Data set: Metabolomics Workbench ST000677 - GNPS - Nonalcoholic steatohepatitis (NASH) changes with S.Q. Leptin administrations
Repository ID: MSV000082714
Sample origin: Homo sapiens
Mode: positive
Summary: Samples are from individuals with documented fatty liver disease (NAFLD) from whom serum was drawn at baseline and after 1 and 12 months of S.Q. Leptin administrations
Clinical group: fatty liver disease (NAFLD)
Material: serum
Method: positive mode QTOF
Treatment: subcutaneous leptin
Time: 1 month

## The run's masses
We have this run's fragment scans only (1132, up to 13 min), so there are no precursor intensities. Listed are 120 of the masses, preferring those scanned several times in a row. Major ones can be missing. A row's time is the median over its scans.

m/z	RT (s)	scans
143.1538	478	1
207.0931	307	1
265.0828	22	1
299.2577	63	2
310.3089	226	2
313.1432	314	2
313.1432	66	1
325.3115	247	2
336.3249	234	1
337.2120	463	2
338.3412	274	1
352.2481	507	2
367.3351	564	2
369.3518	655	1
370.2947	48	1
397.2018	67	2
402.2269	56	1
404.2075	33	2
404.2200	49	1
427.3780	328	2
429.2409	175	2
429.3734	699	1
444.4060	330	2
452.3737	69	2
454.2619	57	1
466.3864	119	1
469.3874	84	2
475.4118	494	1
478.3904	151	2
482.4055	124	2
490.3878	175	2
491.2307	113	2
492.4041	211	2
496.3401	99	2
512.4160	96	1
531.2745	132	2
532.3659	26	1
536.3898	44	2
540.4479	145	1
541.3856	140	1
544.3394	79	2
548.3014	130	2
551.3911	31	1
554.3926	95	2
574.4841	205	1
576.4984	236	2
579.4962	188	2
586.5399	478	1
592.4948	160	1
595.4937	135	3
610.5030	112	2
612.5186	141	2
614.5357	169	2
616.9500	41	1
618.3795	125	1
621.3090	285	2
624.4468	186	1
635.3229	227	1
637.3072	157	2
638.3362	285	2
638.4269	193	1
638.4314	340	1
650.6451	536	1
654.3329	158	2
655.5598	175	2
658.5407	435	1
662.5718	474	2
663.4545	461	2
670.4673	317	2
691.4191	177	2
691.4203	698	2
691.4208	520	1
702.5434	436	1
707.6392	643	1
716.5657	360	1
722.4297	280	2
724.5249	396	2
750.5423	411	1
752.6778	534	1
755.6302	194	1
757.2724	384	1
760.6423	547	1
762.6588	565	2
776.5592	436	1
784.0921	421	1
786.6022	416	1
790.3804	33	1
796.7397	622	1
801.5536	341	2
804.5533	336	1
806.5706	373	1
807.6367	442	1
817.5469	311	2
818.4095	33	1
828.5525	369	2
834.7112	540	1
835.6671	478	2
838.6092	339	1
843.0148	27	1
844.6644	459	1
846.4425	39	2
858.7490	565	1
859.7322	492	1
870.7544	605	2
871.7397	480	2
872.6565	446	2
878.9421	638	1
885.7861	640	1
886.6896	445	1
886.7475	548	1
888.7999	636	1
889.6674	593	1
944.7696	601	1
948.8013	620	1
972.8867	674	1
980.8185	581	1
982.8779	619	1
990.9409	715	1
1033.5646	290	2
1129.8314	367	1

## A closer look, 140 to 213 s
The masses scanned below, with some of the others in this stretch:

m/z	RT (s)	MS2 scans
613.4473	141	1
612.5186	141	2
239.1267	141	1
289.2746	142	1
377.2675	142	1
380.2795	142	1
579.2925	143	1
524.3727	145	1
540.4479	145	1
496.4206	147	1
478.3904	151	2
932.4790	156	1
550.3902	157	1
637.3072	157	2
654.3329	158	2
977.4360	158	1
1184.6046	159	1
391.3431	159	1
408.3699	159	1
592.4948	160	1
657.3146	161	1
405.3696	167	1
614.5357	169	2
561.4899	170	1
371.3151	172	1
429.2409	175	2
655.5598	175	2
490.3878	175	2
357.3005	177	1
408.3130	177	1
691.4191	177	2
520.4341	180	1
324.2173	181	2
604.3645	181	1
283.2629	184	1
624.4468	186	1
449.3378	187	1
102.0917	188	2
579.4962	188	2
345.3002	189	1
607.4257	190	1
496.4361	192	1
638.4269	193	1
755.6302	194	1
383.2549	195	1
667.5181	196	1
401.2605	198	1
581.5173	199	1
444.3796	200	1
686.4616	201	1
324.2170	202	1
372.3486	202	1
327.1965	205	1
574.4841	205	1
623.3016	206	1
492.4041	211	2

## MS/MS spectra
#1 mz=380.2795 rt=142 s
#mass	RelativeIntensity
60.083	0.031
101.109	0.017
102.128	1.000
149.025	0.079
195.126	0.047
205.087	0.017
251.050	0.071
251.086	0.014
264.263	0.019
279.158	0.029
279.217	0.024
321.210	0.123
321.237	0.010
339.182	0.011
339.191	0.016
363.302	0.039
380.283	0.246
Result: Small ions: 102.128 C6H16N+. Formula candidates: C22H38NO4+, score 0.69. The first would be C22H37NO4 as [M+H]+.

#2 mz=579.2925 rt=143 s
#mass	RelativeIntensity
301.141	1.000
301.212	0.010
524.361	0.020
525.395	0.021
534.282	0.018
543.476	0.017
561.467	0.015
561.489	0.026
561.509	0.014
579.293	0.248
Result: The ion is C32H44NaO8+.
Annotated peaks:
- 579.293 precursor
- 301.141 C16H22NaO4+

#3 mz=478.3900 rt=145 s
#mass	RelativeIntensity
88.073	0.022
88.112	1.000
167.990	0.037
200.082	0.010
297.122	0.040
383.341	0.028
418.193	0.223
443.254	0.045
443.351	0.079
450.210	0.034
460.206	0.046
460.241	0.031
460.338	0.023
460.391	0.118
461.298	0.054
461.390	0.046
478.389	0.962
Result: Tentative composition C29H52NO4+. This scan alone may not settle the call.
Annotated peaks:
- 478.389 precursor
- 443.351 C29H47O3+ loss of H2O + NH3
- 88.112 C5H14N+

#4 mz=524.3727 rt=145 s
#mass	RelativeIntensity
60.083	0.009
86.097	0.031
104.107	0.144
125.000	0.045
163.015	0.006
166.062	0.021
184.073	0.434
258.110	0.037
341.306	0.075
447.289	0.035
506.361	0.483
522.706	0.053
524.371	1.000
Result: [M+H]+ of LPC 18:0, C26H54NO7P (rule-based lipid annotation).
Annotated peaks:
- 524.371 precursor
- 506.361 C26H53NO6P+ loss of H2O
- 447.289 C23H44O6P+
- 341.306 C21H41O3+
- 258.110 C8H21NO6P+
- 184.073 C5H15NO4P+
- 166.062 C5H13NO3P+
- 125.000 C2H6O4P+
- 104.107 C5H14NO+

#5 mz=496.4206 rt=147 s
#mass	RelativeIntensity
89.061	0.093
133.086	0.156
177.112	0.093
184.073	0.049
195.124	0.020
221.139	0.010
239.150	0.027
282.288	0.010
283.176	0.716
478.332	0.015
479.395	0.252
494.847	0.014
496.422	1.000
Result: Likely formula C26H54O7 ([M+NH4]+, ion C26H58NO7+). Class: Organooxygen compounds.
Annotated peaks:
- 496.422 precursor
- 479.395 C26H55O7+ loss of NH3
- 283.176 C12H27O7+

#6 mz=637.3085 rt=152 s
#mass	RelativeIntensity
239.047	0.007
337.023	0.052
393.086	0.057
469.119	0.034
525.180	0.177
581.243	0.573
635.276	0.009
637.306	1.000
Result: Tentative composition C33H51O8P2+. This ion alone may not settle the call.
Annotated peaks:
- 637.306 precursor
- 581.243 C29H43O8P2+ loss of C4H8
- 525.180 C25H35O8P2+
- 469.119 C21H27O8P2+
- 393.086 C15H23O8P2+
- 337.023 C11H15O8P2+

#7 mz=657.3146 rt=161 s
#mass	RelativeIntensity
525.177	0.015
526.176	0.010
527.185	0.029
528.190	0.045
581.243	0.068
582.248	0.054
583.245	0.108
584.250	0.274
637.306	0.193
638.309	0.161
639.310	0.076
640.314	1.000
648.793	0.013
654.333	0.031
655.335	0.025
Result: Losses from the precursor: HF to 637.306.

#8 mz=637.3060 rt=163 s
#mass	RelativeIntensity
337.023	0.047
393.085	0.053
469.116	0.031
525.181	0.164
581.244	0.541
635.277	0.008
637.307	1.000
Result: Tentative composition C33H51O8P2+. This ion alone may not settle the call.
Annotated peaks:
- 637.307 precursor
- 581.244 C29H43O8P2+ loss of C4H8
- 525.181 C25H35O8P2+
- 469.116 C21H27O8P2+
- 393.085 C15H23O8P2+
- 337.023 C11H15O8P2+

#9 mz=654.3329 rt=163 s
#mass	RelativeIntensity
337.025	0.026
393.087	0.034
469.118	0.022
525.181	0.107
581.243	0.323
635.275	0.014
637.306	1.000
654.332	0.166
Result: Tentatively CC(C)(C)c1ccc(OP2(=O)OCC3(CO2)COP(=O)(Oc2ccc(C(C)(C)C)cc2C(C)(C)C)OC3)c(C(C)(C)C)c1 (C33H50O8P2, [M+NH4]+).
Possible structures for C33H50O8P2 [M+NH4]+ (probability):
- CC(C)(C)c1ccc(OP2(=O)OCC3(CO2)COP(=O)(Oc2ccc(C(C)(C)C)cc2C(C)(C)C)OC3)c(C(C)(C)C)c1: 0.63
- none of these: 0.37
Annotated peaks:
- 654.332 precursor
- 637.306 C33H51O8P2+ loss of NH3
- 581.243 C29H43O8P2+ loss of C4H11N
- 525.181 C25H35O8P2+

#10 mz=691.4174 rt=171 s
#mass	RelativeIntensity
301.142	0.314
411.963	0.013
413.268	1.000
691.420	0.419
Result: Tentative composition C40H60NaO8+. This scan alone may not settle the call.

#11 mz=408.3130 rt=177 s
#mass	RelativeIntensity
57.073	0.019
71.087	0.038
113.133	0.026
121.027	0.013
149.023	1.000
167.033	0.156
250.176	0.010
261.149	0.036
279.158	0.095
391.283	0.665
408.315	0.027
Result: Likely formula C24H38O4 ([M+NH4]+, ion C24H42NO4+). Class: Benzene and substituted derivatives.
Annotated peaks:
- 408.315 precursor
- 391.283 C24H39O4+ loss of NH3
- 279.158 C16H23O4+
- 167.033 C8H7O4+
- 149.023 C8H5O3+

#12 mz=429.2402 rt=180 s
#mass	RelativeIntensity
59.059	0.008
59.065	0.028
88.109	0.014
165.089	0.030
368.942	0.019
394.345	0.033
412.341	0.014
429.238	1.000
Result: Appears at about the same time as scan 11, and together they fit one molecule, C24H38O4, as [M+NH4]+ there and [M+K]+ here. The ion is then C24H38KO4+.

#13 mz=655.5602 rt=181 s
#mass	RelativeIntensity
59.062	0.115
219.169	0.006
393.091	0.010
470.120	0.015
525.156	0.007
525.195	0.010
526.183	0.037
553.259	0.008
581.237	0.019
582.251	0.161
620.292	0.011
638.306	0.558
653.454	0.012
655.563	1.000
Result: Tentative composition C38H75N2O6+. This ion alone may not settle the call.

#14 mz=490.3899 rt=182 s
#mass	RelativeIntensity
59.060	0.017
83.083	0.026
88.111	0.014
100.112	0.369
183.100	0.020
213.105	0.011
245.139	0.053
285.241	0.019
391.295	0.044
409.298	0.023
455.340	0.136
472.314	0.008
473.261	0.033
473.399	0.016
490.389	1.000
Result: Tentative composition C30H52NO4+.
Possible structures for C30H51NO4 [M+H]+ (probability):
- CC(CCC(=O)NC1CCCCC1)C1CCC2C3C(O)CC4CC(O)CCC4(C)C3CC(O)C12C: 0.08
- CCCCCCNC(=O)CCC(C)C1CCC2C3C(O)CC4CC(O)CCC4(C)C3CC(=O)C12C (in silico): 0.04
- CC(CCC(=O)NC1CCCCC1)C1CCC2C3C(O)C(O)C4CC(O)CCC4(C)C3CCC12C (in silico): 0.04
- none of these: 0.84
Annotated peaks:
- 490.389 precursor
- 285.241 C17H33O3+
- 100.112 C6H14N+

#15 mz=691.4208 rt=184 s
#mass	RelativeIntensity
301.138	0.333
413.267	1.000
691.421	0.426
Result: Tentative composition C40H60NaO8+.

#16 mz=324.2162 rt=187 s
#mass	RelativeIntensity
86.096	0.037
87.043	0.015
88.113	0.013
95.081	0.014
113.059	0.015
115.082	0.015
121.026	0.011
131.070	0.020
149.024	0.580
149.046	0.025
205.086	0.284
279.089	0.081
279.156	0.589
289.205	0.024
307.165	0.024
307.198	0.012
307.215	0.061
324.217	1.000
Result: The ion is C18H30NO4+. This scan alone may not settle the call.

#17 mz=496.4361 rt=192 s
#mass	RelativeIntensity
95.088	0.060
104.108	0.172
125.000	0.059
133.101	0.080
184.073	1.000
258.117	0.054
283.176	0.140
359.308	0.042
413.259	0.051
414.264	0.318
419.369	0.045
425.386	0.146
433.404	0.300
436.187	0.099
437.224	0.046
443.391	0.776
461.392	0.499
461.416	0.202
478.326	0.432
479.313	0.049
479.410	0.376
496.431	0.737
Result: Losses from the precursor: NH3 to 479.410. Small ions: 133.101 C10H13+, 104.108 C5H14NO+.

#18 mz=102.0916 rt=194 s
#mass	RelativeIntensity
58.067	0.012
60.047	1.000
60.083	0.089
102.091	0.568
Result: Tentative composition C5H12NO+.

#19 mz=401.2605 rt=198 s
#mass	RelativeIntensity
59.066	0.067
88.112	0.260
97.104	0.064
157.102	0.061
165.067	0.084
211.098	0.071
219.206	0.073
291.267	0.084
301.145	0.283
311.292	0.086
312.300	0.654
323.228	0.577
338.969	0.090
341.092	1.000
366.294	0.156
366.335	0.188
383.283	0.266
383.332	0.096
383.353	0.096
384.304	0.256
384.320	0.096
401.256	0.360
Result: Small ions: 88.112 C5H14N+.

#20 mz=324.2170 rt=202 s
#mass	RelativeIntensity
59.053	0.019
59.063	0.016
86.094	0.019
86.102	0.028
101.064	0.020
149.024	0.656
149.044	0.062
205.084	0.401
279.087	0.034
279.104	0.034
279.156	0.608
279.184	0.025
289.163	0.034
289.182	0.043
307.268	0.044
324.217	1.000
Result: Tentative composition C18H30NO4+. The call may need more than this one scan.

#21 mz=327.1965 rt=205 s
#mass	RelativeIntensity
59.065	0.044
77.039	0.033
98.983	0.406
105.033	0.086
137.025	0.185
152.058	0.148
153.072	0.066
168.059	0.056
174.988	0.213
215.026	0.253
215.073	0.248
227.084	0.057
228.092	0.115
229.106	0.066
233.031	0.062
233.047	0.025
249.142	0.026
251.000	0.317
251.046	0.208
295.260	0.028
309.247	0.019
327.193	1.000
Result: Likely calcium adduct ion: CaC15H31N2O3+.

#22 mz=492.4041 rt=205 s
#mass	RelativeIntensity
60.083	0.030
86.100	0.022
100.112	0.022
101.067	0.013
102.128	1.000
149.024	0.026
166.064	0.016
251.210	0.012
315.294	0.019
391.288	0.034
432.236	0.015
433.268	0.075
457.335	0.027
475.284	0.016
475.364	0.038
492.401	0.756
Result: Tentative composition C30H54NO4+. This scan alone may not settle the call.
Annotated peaks:
- 492.401 precursor
- 102.128 C6H16N+

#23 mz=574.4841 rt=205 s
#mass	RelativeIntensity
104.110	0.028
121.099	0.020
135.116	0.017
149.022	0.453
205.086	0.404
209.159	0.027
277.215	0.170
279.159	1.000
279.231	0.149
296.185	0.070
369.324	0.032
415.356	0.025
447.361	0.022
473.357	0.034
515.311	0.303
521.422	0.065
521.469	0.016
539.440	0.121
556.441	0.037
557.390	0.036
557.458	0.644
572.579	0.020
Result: Tentative composition C36H64NO4+.
Annotated peaks:
- 557.458 C36H61O4+ loss of NH3
- 296.185 C16H26NO4+
- 279.231 C18H31O2+
- 279.159 C16H23O4+
- 277.215 C18H29O2+
- 205.086 C12H13O3+

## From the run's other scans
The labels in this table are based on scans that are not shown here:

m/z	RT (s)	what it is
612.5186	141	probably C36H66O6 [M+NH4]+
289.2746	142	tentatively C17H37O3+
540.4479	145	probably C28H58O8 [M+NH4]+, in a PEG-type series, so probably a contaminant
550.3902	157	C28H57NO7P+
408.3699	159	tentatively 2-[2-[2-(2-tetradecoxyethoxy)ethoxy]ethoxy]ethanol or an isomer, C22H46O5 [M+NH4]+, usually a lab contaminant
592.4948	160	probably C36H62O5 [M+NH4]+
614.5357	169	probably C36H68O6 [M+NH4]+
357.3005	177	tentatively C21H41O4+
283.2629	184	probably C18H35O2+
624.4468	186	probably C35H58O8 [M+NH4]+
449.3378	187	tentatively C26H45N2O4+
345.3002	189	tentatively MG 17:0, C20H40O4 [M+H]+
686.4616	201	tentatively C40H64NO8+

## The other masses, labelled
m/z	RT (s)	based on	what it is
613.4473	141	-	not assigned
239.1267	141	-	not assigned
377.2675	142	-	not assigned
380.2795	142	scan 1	not assigned
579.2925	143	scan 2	C32H44NaO8+
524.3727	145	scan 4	LPC 18:0, C26H54NO7P [M+H]+
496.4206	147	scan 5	probably C26H54O7 [M+NH4]+, in a PEG-type series, so probably a contaminant
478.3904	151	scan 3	tentatively C29H52NO4+
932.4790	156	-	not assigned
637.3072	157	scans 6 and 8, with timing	probably [M+H]+ of the molecule that gives 654.3329 (C33H50O8P2), usually a lab contaminant
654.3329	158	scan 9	tentatively CC(C)(C)c1ccc(OP2(=O)OCC3(CO2)COP(=O)(Oc2ccc(C(C)(C)C)cc2C(C)(C)C)OC3)c(C(C)(C)C)c1, C33H50O8P2 [M+NH4]+, usually a lab contaminant
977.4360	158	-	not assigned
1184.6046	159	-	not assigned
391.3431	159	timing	probably [M+H]+ of the molecule that gives 408.3699 (C22H46O5), usually a lab contaminant
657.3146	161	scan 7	not assigned
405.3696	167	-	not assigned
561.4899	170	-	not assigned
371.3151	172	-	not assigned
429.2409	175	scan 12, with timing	probably [M+K]+ of the molecule that gives 408.3130 (C24H38O4)
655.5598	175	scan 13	tentatively C38H75N2O6+
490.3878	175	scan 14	tentatively C30H52NO4+
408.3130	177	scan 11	probably C24H38O4 [M+NH4]+
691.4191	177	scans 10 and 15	tentatively C40H60NaO8+
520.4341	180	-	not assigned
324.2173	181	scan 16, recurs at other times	probably C18H30NO4+ (perhaps background, or a peak's tail)
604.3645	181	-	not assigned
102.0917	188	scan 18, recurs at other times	tentatively C5H12NO+ (perhaps background, or a peak's tail)
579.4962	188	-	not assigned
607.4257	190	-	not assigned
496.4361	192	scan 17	not assigned
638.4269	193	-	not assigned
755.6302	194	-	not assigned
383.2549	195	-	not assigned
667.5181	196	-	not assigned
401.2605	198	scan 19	not assigned
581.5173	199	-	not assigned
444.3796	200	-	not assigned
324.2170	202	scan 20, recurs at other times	tentatively C18H30NO4+ (perhaps background, or a peak's tail)
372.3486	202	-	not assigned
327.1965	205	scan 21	probably a calcium adduct ion
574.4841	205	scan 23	tentatively C36H64NO4+
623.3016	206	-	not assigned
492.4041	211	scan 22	tentatively C30H54NO4+

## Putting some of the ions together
- At 158 s, 2 masses probably come from one molecule, tentatively CC(C)(C)c1ccc(OP2(=O)OCC3(CO2)COP(=O)(Oc2ccc(C(C)(C)C)cc2C(C)(C)C)OC3)c(C(C)(C)C)c1 (C33H50O8P2), usually a lab contaminant: 654.3329 [M+NH4]+ and 637.3072 [M+H]+.
- At 159 s, 2 masses probably come from one molecule, tentatively 2-[2-[2-(2-tetradecoxyethoxy)ethoxy]ethoxy]ethanol or an isomer (C22H46O5), usually a lab contaminant: 408.3699 [M+NH4]+ and 391.3431 [M+H]+.
- At 177 s, 2 masses probably come from one molecule, C24H38O4: 408.3130 [M+NH4]+ and 429.2409 [M+K]+.